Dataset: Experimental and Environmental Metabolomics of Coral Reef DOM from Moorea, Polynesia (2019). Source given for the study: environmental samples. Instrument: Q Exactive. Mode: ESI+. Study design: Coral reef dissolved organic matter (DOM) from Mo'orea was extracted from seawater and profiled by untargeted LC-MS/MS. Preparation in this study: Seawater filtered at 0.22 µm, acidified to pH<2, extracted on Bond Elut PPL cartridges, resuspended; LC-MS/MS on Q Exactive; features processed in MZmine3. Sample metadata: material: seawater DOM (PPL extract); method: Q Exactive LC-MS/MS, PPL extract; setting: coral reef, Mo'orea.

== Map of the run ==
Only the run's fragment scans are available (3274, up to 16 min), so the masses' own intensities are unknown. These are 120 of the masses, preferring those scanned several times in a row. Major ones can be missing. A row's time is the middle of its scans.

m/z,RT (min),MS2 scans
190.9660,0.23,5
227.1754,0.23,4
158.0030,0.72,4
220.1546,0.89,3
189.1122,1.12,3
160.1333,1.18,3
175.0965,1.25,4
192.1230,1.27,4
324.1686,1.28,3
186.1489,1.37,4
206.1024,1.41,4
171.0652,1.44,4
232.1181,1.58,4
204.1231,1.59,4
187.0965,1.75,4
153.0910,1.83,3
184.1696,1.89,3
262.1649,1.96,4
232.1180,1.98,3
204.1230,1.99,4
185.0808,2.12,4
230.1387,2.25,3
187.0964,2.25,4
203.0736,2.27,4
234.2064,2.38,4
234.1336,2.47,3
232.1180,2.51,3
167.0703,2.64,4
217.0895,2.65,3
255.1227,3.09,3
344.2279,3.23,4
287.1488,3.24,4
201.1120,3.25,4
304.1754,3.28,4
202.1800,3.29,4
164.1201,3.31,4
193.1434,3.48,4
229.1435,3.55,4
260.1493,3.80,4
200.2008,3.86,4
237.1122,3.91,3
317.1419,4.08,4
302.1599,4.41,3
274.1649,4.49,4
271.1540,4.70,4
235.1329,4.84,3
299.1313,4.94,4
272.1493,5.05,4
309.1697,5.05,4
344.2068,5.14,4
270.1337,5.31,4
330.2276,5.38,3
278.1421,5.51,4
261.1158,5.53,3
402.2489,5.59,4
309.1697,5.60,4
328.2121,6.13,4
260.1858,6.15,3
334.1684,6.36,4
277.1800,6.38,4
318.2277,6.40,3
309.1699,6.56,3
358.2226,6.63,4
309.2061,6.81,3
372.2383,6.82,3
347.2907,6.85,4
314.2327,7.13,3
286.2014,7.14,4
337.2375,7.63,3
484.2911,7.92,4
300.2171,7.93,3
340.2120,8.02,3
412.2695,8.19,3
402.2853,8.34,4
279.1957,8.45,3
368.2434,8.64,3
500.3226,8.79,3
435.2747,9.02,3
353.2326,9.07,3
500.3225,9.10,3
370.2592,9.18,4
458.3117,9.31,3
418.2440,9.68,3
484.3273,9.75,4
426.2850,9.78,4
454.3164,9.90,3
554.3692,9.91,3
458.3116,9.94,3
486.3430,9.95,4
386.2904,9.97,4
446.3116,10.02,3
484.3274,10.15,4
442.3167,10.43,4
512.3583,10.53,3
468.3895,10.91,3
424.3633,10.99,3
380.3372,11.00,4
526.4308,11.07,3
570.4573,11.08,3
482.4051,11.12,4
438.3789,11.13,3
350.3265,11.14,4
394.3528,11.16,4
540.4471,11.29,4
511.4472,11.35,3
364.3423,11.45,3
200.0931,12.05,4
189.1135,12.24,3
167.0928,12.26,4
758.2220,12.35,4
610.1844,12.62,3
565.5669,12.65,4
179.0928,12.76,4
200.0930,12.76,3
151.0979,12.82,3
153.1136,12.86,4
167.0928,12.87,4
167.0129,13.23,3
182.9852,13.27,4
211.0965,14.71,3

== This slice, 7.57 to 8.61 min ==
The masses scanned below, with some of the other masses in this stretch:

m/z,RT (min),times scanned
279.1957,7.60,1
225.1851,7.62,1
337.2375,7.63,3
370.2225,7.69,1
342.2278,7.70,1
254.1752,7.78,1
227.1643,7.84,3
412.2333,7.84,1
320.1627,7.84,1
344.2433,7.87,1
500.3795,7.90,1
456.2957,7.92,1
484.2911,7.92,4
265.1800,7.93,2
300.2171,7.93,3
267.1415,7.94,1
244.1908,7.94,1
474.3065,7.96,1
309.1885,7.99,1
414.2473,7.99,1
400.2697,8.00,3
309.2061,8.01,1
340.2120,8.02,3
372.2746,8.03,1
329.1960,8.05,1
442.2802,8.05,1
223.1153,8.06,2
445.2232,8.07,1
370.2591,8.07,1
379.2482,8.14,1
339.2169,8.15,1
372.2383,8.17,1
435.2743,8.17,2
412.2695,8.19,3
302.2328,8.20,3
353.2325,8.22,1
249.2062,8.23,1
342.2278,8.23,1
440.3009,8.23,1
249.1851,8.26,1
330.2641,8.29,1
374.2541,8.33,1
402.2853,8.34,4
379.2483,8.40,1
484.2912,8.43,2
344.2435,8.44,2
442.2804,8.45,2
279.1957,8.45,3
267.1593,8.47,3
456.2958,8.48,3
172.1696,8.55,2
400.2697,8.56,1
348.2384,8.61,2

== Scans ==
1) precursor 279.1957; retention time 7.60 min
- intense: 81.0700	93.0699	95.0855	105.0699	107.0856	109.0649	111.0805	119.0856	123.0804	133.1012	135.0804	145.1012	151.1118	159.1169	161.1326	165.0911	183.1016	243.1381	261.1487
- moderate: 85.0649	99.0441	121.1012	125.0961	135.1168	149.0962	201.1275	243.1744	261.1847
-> Ion formula C17H27O3+; adduct and structure open. (p = 1.00).
Peak assignments: m/z 261.1847 C17H25O2+; m/z 243.1744 C17H23O+; m/z 201.1275 C14H17O+; m/z 183.1016 C10H15O3+; m/z 161.1326 C12H17+; m/z 135.1168 C10H15+; m/z 119.0856 C9H11+; m/z 111.0805 C7H11O+; m/z 109.0649 C7H9O+; m/z 107.0856 C8H11+; m/z 105.0699 C8H9+; m/z 99.0441 C5H7O2+; m/z 95.0855 C7H11+; m/z 93.0699 C7H9+; m/z 85.0649 C5H9O+; m/z 81.0700 C6H9+

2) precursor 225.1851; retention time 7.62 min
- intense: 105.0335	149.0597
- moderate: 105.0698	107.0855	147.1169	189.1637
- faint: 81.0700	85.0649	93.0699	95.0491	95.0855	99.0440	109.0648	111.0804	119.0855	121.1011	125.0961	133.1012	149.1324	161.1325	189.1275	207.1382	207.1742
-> Ion C14H25O2+, likely [M+H]+ of C14H24O2; structure open. Much of the strong signal is not assigned to this ion.

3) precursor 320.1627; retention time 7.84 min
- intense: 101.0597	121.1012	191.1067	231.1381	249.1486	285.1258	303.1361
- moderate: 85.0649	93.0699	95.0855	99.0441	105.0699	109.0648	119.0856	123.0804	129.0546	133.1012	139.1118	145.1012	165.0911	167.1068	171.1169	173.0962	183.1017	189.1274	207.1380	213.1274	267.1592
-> Ion formula C15H27ClNO4+; adduct and structure open. (p = 0.91).
Peak assignments: m/z 303.1361 C15H24ClO4+; m/z 285.1258 C15H22ClO3+; m/z 207.1380 C13H19O2+; m/z 191.1067 C12H15O2+; m/z 189.1274 C13H17O+; m/z 183.1017 C10H15O3+; m/z 173.0962 C12H13O+; m/z 171.1169 C13H15+; m/z 139.1118 C9H15O+; m/z 129.0546 C6H9O3+; m/z 119.0856 C9H11+; m/z 109.0648 C7H9O+; m/z 105.0699 C8H9+; m/z 101.0597 C5H9O2+; m/z 99.0441 C5H7O2+; m/z 95.0855 C7H11+; m/z 93.0699 C7H9+; m/z 85.0649 C5H9O+

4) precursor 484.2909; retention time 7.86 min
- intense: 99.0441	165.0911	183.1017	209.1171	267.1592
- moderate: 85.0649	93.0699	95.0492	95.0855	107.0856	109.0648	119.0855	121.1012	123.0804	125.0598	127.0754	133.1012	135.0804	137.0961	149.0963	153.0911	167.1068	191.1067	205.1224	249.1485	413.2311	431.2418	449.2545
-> Ion C25H42NO8+, likely [M+NH4]+ of C25H38O8; structure open. (p = 0.97).
Peak assignments: m/z 449.2545 C25H37O7+; m/z 267.1592 C15H23O4+; m/z 249.1485 C15H21O3+; m/z 209.1171 C12H17O3+; m/z 205.1224 C13H17O2+; m/z 191.1067 C12H15O2+; m/z 183.1017 C10H15O3+; m/z 125.0598 C7H9O2+; m/z 119.0855 C9H11+; m/z 109.0648 C7H9O+; m/z 107.0856 C8H11+; m/z 99.0441 C5H7O2+; m/z 95.0855 C7H11+; m/z 95.0492 C6H7O+; m/z 93.0699 C7H9+; m/z 85.0649 C5H9O+

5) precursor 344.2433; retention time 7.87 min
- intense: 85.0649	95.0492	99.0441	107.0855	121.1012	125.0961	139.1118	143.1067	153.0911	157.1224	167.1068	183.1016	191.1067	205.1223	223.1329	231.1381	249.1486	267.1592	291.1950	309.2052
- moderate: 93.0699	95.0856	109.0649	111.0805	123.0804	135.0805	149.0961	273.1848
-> Ion C18H34NO5+, likely [M+NH4]+ of C18H30O5; structure open. (p = 0.98).
Peak assignments: m/z 291.1950 C18H27O3+; m/z 273.1848 C18H25O2+; m/z 267.1592 C15H23O4+; m/z 249.1486 C15H21O3+; m/z 231.1381 C15H19O2+; m/z 183.1016 C10H15O3+; m/z 157.1224 C9H17O2+; m/z 143.1067 C8H15O2+; m/z 139.1118 C9H15O+; m/z 111.0805 C7H11O+; m/z 109.0649 C7H9O+; m/z 107.0855 C8H11+; m/z 99.0441 C5H7O2+; m/z 95.0856 C7H11+; m/z 95.0492 C6H7O+; m/z 93.0699 C7H9+; m/z 85.0649 C5H9O+

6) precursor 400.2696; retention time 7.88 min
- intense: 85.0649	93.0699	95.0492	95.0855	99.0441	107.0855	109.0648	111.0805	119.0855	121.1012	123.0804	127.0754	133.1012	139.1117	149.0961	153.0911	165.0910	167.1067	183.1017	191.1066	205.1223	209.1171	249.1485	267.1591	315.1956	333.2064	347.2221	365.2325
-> Ion C21H38NO6+, likely [M+NH4]+ of C21H34O6; structure open. (p = 0.93).
Peak assignments: m/z 365.2325 C21H33O5+; m/z 347.2221 C21H31O4+; m/z 333.2064 C20H29O4+; m/z 315.1956 C20H27O3+; m/z 267.1591 C15H23O4+; m/z 209.1171 C12H17O3+; m/z 205.1223 C13H17O2+; m/z 191.1066 C12H15O2+; m/z 183.1017 C10H15O3+; m/z 139.1117 C9H15O+; m/z 119.0855 C9H11+; m/z 111.0805 C7H11O+; m/z 109.0648 C7H9O+; m/z 107.0855 C8H11+; m/z 99.0441 C5H7O2+; m/z 95.0855 C7H11+; m/z 95.0492 C6H7O+; m/z 93.0699 C7H9+; m/z 85.0649 C5H9O+

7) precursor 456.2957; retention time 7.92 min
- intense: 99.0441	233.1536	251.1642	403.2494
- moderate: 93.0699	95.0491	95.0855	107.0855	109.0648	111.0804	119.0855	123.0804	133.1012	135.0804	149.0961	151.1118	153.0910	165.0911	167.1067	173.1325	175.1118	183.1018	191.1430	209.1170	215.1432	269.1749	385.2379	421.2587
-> Ion C24H42NO7+, likely [M+NH4]+ of C24H38O7; structure open. (p = 0.98).
Peak assignments: m/z 421.2587 C24H37O6+; m/z 385.2379 C24H33O4+; m/z 269.1749 C15H25O4+; m/z 251.1642 C15H23O3+; m/z 233.1536 C15H21O2+; m/z 215.1432 C15H19O+; m/z 209.1170 C12H17O3+; m/z 191.1430 C13H19O+; m/z 183.1018 C10H15O3+; m/z 175.1118 C12H15O+; m/z 173.1325 C13H17+; m/z 119.0855 C9H11+; m/z 111.0804 C7H11O+; m/z 109.0648 C7H9O+; m/z 107.0855 C8H11+; m/z 99.0441 C5H7O2+; m/z 95.0855 C7H11+; m/z 95.0491 C6H7O+; m/z 93.0699 C7H9+

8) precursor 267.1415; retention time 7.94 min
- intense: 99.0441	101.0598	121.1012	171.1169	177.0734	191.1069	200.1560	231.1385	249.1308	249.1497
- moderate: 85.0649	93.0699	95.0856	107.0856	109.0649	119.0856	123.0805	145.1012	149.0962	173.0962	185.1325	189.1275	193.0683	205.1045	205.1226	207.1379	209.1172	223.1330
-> Ion formula C15H23O2S+; adduct and structure open. (p = 0.97).
Peak assignments: m/z 249.1308 C15H21OS+; m/z 231.1385 C15H19O2+; m/z 207.1379 C13H19O2+; m/z 205.1226 C13H17O2+; m/z 205.1045 C13H17S+; m/z 200.1560 C15H20+•; m/z 193.0683 C11H13OS+; m/z 191.1069 C12H15O2+; m/z 189.1275 C13H17O+; m/z 185.1325 C14H17+; m/z 177.0734 C11H13S+; m/z 173.0962 C12H13O+; m/z 171.1169 C13H15+; m/z 119.0856 C9H11+; m/z 109.0649 C7H9O+; m/z 107.0856 C8H11+; m/z 101.0598 C5H9O2+; m/z 99.0441 C5H7O2+; m/z 95.0856 C7H11+; m/z 93.0699 C7H9+; m/z 85.0649 C5H9O+

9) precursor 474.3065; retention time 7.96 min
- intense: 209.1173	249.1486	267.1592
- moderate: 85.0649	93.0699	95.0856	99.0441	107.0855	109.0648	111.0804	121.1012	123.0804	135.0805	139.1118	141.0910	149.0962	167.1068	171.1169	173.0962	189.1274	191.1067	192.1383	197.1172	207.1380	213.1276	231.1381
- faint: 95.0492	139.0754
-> Ion C24H44NO8+, likely [M+NH4]+ of C24H40O8; structure open. (p = 0.90).
Peak assignments: m/z 267.1592 C15H23O4+; m/z 249.1486 C15H21O3+; m/z 231.1381 C15H19O2+; m/z 213.1276 C15H17O+; m/z 209.1173 C12H17O3+; m/z 207.1380 C13H19O2+; m/z 197.1172 C11H17O3+; m/z 192.1383 C12H18NO+; m/z 191.1067 C12H15O2+; m/z 189.1274 C13H17O+; m/z 173.0962 C12H13O+; m/z 171.1169 C13H15+; m/z 141.0910 C8H13O2+; m/z 139.1118 C9H15O+; m/z 139.0754 C8H11O2+; m/z 111.0804 C7H11O+; m/z 109.0648 C7H9O+; m/z 107.0855 C8H11+; m/z 99.0441 C5H7O2+; m/z 95.0856 C7H11+; m/z 95.0492 C6H7O+; m/z 93.0699 C7H9+; m/z 85.0649 C5H9O+

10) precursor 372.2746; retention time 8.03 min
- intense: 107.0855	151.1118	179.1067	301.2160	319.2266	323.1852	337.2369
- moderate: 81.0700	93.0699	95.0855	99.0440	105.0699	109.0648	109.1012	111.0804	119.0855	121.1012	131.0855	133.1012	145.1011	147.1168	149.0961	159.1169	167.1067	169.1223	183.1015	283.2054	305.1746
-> Ion C20H38NO5+, likely [M+NH4]+ of C20H34O5; structure open. (p = 0.99).
Peak assignments: m/z 337.2369 C20H33O4+; m/z 319.2266 C20H31O3+; m/z 301.2160 C20H29O2+; m/z 283.2054 C20H27O+; m/z 183.1015 C10H15O3+; m/z 179.1067 C11H15O2+; m/z 169.1223 C10H17O2+; m/z 119.0855 C9H11+; m/z 111.0804 C7H11O+; m/z 109.1012 C8H13+; m/z 109.0648 C7H9O+; m/z 107.0855 C8H11+; m/z 105.0699 C8H9+; m/z 99.0440 C5H7O2+; m/z 95.0855 C7H11+; m/z 93.0699 C7H9+; m/z 81.0700 C6H9+

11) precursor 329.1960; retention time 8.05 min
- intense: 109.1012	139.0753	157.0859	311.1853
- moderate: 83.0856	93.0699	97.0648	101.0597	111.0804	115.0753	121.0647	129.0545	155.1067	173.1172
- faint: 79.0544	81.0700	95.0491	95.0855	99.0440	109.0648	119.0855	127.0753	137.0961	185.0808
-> Ion formula C17H29O6+; adduct and structure open. (p = 1.00).
Peak assignments: m/z 311.1853 C17H27O5+; m/z 173.1172 C9H17O3+; m/z 157.0859 C8H13O3+; m/z 155.1067 C9H15O2+; m/z 139.0753 C8H11O2+; m/z 129.0545 C6H9O3+; m/z 115.0753 C6H11O2+; m/z 111.0804 C7H11O+; m/z 109.1012 C8H13+; m/z 101.0597 C5H9O2+; m/z 97.0648 C6H9O+; m/z 93.0699 C7H9+; m/z 83.0856 C6H11+

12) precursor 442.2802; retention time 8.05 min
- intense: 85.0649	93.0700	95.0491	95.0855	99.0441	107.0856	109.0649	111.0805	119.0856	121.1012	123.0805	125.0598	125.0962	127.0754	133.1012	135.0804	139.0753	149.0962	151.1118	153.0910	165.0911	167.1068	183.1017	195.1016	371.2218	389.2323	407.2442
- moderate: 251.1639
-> Ion formula C23H40NO7+; adduct and structure open. (p = 0.97).
Peak assignments: m/z 407.2442 C23H35O6+; m/z 389.2323 C23H33O5+; m/z 371.2218 C23H31O4+; m/z 251.1639 C15H23O3+; m/z 195.1016 C11H15O3+; m/z 183.1017 C10H15O3+; m/z 139.0753 C8H11O2+; m/z 125.0598 C7H9O2+; m/z 119.0856 C9H11+; m/z 111.0805 C7H11O+; m/z 109.0649 C7H9O+; m/z 107.0856 C8H11+; m/z 99.0441 C5H7O2+; m/z 95.0855 C7H11+; m/z 95.0491 C6H7O+; m/z 93.0700 C7H9+; m/z 85.0649 C5H9O+

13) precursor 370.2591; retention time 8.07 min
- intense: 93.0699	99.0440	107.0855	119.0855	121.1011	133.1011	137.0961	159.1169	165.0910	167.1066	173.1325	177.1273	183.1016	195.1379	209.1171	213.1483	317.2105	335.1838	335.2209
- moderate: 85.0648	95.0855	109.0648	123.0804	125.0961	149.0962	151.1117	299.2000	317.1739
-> Ion C20H36NO5+, likely [M+NH4]+ of C20H32O5; structure open. (p = 0.98).
Peak assignments: m/z 335.2209 C20H31O4+; m/z 317.2105 C20H29O3+; m/z 299.2000 C20H27O2+; m/z 213.1483 C12H21O3+; m/z 209.1171 C12H17O3+; m/z 195.1379 C12H19O2+; m/z 183.1016 C10H15O3+; m/z 177.1273 C12H17O+; m/z 173.1325 C13H17+; m/z 119.0855 C9H11+; m/z 109.0648 C7H9O+; m/z 107.0855 C8H11+; m/z 99.0440 C5H7O2+; m/z 95.0855 C7H11+; m/z 93.0699 C7H9+; m/z 85.0648 C5H9O+

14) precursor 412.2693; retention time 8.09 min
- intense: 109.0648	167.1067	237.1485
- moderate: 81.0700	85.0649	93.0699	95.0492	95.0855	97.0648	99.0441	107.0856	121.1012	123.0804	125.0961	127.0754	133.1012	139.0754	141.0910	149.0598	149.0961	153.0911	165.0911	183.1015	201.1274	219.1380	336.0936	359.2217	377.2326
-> Ion C22H38NO6+, likely [M+NH4]+ of C22H34O6; structure open. (p = 0.99).
Peak assignments: m/z 377.2326 C22H33O5+; m/z 359.2217 C22H31O4+; m/z 237.1485 C14H21O3+; m/z 219.1380 C14H19O2+; m/z 201.1274 C14H17O+; m/z 183.1015 C10H15O3+; m/z 149.0598 C9H9O2+; m/z 141.0910 C8H13O2+; m/z 139.0754 C8H11O2+; m/z 109.0648 C7H9O+; m/z 107.0856 C8H11+; m/z 99.0441 C5H7O2+; m/z 97.0648 C6H9O+; m/z 95.0855 C7H11+; m/z 95.0492 C6H7O+; m/z 93.0699 C7H9+; m/z 85.0649 C5H9O+; m/z 81.0700 C6H9+

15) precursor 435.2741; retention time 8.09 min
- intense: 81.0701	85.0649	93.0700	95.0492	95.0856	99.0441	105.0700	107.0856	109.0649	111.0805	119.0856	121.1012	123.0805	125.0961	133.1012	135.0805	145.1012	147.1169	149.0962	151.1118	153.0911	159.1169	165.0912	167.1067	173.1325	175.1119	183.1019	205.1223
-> Ion formula C25H39O6+; adduct and structure open. (p = 0.99).
Peak assignments: m/z 205.1223 C13H17O2+; m/z 183.1019 C10H15O3+; m/z 175.1119 C12H15O+; m/z 173.1325 C13H17+; m/z 119.0856 C9H11+; m/z 111.0805 C7H11O+; m/z 109.0649 C7H9O+; m/z 107.0856 C8H11+; m/z 105.0700 C8H9+; m/z 99.0441 C5H7O2+; m/z 95.0856 C7H11+; m/z 95.0492 C6H7O+; m/z 93.0700 C7H9+; m/z 85.0649 C5H9O+; m/z 81.0701 C6H9+

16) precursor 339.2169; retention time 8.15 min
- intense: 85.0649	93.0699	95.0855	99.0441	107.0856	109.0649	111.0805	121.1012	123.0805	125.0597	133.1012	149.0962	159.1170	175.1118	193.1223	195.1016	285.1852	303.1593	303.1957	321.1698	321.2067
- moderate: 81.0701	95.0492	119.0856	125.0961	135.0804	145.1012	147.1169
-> Ion C19H31O5+, likely [M+H]+ of C19H30O5; structure open. (p = 0.77).
Peak assignments: m/z 321.2067 C19H29O4+; m/z 303.1957 C19H27O3+; m/z 285.1852 C19H25O2+; m/z 195.1016 C11H15O3+; m/z 193.1223 C12H17O2+; m/z 175.1118 C12H15O+; m/z 125.0597 C7H9O2+; m/z 119.0856 C9H11+; m/z 111.0805 C7H11O+; m/z 109.0649 C7H9O+; m/z 107.0856 C8H11+; m/z 99.0441 C5H7O2+; m/z 95.0855 C7H11+; m/z 95.0492 C6H7O+; m/z 93.0699 C7H9+; m/z 85.0649 C5H9O+; m/z 81.0701 C6H9+

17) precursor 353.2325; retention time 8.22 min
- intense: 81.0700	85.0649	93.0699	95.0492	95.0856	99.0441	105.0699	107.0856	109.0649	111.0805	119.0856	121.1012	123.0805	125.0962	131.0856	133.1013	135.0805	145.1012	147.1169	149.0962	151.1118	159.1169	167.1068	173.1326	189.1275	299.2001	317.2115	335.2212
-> Ion C20H33O5+, likely [M+H]+ of C20H32O5; structure open. A better scan would help confirm this. (p = 0.79).
Peak assignments: m/z 335.2212 C20H31O4+; m/z 317.2115 C20H29O3+; m/z 299.2001 C20H27O2+; m/z 189.1275 C13H17O+; m/z 173.1326 C13H17+; m/z 119.0856 C9H11+; m/z 111.0805 C7H11O+; m/z 109.0649 C7H9O+; m/z 107.0856 C8H11+; m/z 105.0699 C8H9+; m/z 99.0441 C5H7O2+; m/z 95.0856 C7H11+; m/z 95.0492 C6H7O+; m/z 93.0699 C7H9+; m/z 85.0649 C5H9O+; m/z 81.0700 C6H9+

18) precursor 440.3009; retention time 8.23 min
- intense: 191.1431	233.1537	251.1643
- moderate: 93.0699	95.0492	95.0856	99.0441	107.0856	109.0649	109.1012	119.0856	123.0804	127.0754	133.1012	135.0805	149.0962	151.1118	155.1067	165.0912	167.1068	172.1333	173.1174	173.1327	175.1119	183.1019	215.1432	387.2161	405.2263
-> Best ion formula, uncertain: C24H42NO6+. (p = 0.90).
Peak assignments: m/z 251.1643 C15H23O3+; m/z 233.1537 C15H21O2+; m/z 215.1432 C15H19O+; m/z 191.1431 C13H19O+; m/z 183.1019 C10H15O3+; m/z 175.1119 C12H15O+; m/z 173.1327 C13H17+; m/z 173.1174 C9H17O3+; m/z 172.1333 C9H18NO2+; m/z 155.1067 C9H15O2+; m/z 119.0856 C9H11+; m/z 109.1012 C8H13+; m/z 109.0649 C7H9O+; m/z 107.0856 C8H11+; m/z 99.0441 C5H7O2+; m/z 95.0856 C7H11+; m/z 95.0492 C6H7O+; m/z 93.0699 C7H9+

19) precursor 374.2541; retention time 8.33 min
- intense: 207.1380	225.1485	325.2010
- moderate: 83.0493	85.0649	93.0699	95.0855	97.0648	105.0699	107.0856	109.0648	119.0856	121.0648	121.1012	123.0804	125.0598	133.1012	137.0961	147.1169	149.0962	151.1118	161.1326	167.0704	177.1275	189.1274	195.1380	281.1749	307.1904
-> Ion C19H36NO6+, likely [M+NH4]+ of C19H32O6; structure open. (p = 0.91).
Peak assignments: m/z 325.2010 C18H29O5+; m/z 307.1904 C18H27O4+; m/z 281.1749 C16H25O4+; m/z 225.1485 C13H21O3+; m/z 195.1380 C12H19O2+; m/z 189.1274 C13H17O+; m/z 177.1275 C12H17O+; m/z 167.0704 C9H11O3+; m/z 161.1326 C12H17+; m/z 125.0598 C7H9O2+; m/z 119.0856 C9H11+; m/z 109.0648 C7H9O+; m/z 107.0856 C8H11+; m/z 105.0699 C8H9+; m/z 97.0648 C6H9O+; m/z 95.0855 C7H11+; m/z 93.0699 C7H9+; m/z 85.0649 C5H9O+; m/z 83.0493 C5H7O+

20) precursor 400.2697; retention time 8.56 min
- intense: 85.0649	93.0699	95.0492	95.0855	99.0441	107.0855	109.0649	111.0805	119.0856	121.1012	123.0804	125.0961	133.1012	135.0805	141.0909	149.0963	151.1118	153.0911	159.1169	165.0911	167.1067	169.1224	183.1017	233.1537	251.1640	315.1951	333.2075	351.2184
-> Ion C21H38NO6+, likely [M+NH4]+ of C21H34O6; structure open. (p = 0.88).
Peak assignments: m/z 315.1951 C20H27O3+; m/z 251.1640 C15H23O3+; m/z 183.1017 C10H15O3+; m/z 169.1224 C10H17O2+; m/z 141.0909 C8H13O2+; m/z 119.0856 C9H11+; m/z 111.0805 C7H11O+; m/z 109.0649 C7H9O+; m/z 107.0855 C8H11+; m/z 99.0441 C5H7O2+; m/z 95.0855 C7H11+; m/z 95.0492 C6H7O+; m/z 93.0699 C7H9+; m/z 85.0649 C5H9O+

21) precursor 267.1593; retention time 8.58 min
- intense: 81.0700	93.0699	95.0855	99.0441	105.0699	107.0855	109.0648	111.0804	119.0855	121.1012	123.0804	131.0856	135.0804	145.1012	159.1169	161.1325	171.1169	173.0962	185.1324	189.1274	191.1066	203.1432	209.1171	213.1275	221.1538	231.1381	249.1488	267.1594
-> Ion formula C15H23O4+; adduct and structure open. A better scan would help confirm this. (p = 0.98).
Peak assignments: m/z 267.1594 precursor; m/z 249.1488 C15H21O3+; m/z 231.1381 C15H19O2+; m/z 221.1538 C14H21O2+; m/z 213.1275 C15H17O+; m/z 209.1171 C12H17O3+; m/z 203.1432 C14H19O+; m/z 191.1066 C12H15O2+; m/z 189.1274 C13H17O+; m/z 185.1324 C14H17+; m/z 173.0962 C12H13O+; m/z 171.1169 C13H15+; m/z 161.1325 C12H17+; m/z 119.0855 C9H11+; m/z 111.0804 C7H11O+; m/z 109.0648 C7H9O+; m/z 107.0855 C8H11+; m/z 105.0699 C8H9+; m/z 99.0441 C5H7O2+; m/z 95.0855 C7H11+; m/z 93.0699 C7H9+; m/z 81.0700 C6H9+

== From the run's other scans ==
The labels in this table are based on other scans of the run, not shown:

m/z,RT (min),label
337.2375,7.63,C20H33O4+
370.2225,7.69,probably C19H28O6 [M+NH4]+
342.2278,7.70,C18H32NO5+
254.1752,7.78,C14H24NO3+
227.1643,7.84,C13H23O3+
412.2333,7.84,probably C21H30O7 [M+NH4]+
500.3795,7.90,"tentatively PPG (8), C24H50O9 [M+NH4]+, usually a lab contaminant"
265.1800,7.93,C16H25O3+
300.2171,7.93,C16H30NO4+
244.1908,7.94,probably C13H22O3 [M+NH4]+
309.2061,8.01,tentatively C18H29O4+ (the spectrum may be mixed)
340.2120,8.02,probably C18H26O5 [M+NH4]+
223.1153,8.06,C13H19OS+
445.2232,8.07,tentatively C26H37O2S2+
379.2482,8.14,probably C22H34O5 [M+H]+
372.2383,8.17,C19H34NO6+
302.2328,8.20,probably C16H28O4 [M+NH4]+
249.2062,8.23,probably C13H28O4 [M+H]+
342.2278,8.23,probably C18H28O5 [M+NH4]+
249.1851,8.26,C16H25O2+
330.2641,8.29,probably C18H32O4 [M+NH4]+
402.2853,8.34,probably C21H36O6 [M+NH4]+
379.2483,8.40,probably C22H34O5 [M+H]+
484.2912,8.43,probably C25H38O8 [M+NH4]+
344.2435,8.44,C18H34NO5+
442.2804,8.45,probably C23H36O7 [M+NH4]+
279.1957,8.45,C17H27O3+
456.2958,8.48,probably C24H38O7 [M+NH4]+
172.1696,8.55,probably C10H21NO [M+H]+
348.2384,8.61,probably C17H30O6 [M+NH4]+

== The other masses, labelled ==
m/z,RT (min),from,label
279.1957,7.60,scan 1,C17H27O3+
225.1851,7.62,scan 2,probably C14H24O2 [M+H]+ (the spectrum may be mixed)
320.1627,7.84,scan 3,C15H27ClNO4+
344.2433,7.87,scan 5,probably C18H30O5 [M+NH4]+
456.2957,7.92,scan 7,probably C24H38O7 [M+NH4]+
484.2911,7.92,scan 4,probably C25H38O8 [M+NH4]+
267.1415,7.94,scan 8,C15H23O2S+
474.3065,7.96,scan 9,probably C24H40O8 [M+NH4]+
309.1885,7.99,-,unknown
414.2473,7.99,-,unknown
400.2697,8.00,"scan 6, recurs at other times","probably C21H34O6 [M+NH4]+ (perhaps background, or a peak's tail)"
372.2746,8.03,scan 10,probably C20H34O5 [M+NH4]+
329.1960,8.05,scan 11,C17H29O6+
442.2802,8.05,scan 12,C23H40NO7+
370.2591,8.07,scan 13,probably C20H32O5 [M+NH4]+
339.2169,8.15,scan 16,probably C19H30O5 [M+H]+
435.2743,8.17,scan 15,C25H39O6+
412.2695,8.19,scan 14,probably C22H34O6 [M+NH4]+
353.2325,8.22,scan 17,probably C20H32O5 [M+H]+
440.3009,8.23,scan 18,tentatively C24H42NO6+
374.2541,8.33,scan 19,probably C19H32O6 [M+NH4]+
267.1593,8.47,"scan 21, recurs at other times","probably C15H23O4+ (perhaps background, or a peak's tail)"
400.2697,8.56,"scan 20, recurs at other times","probably C21H34O6 [M+NH4]+ (perhaps background, or a peak's tail)"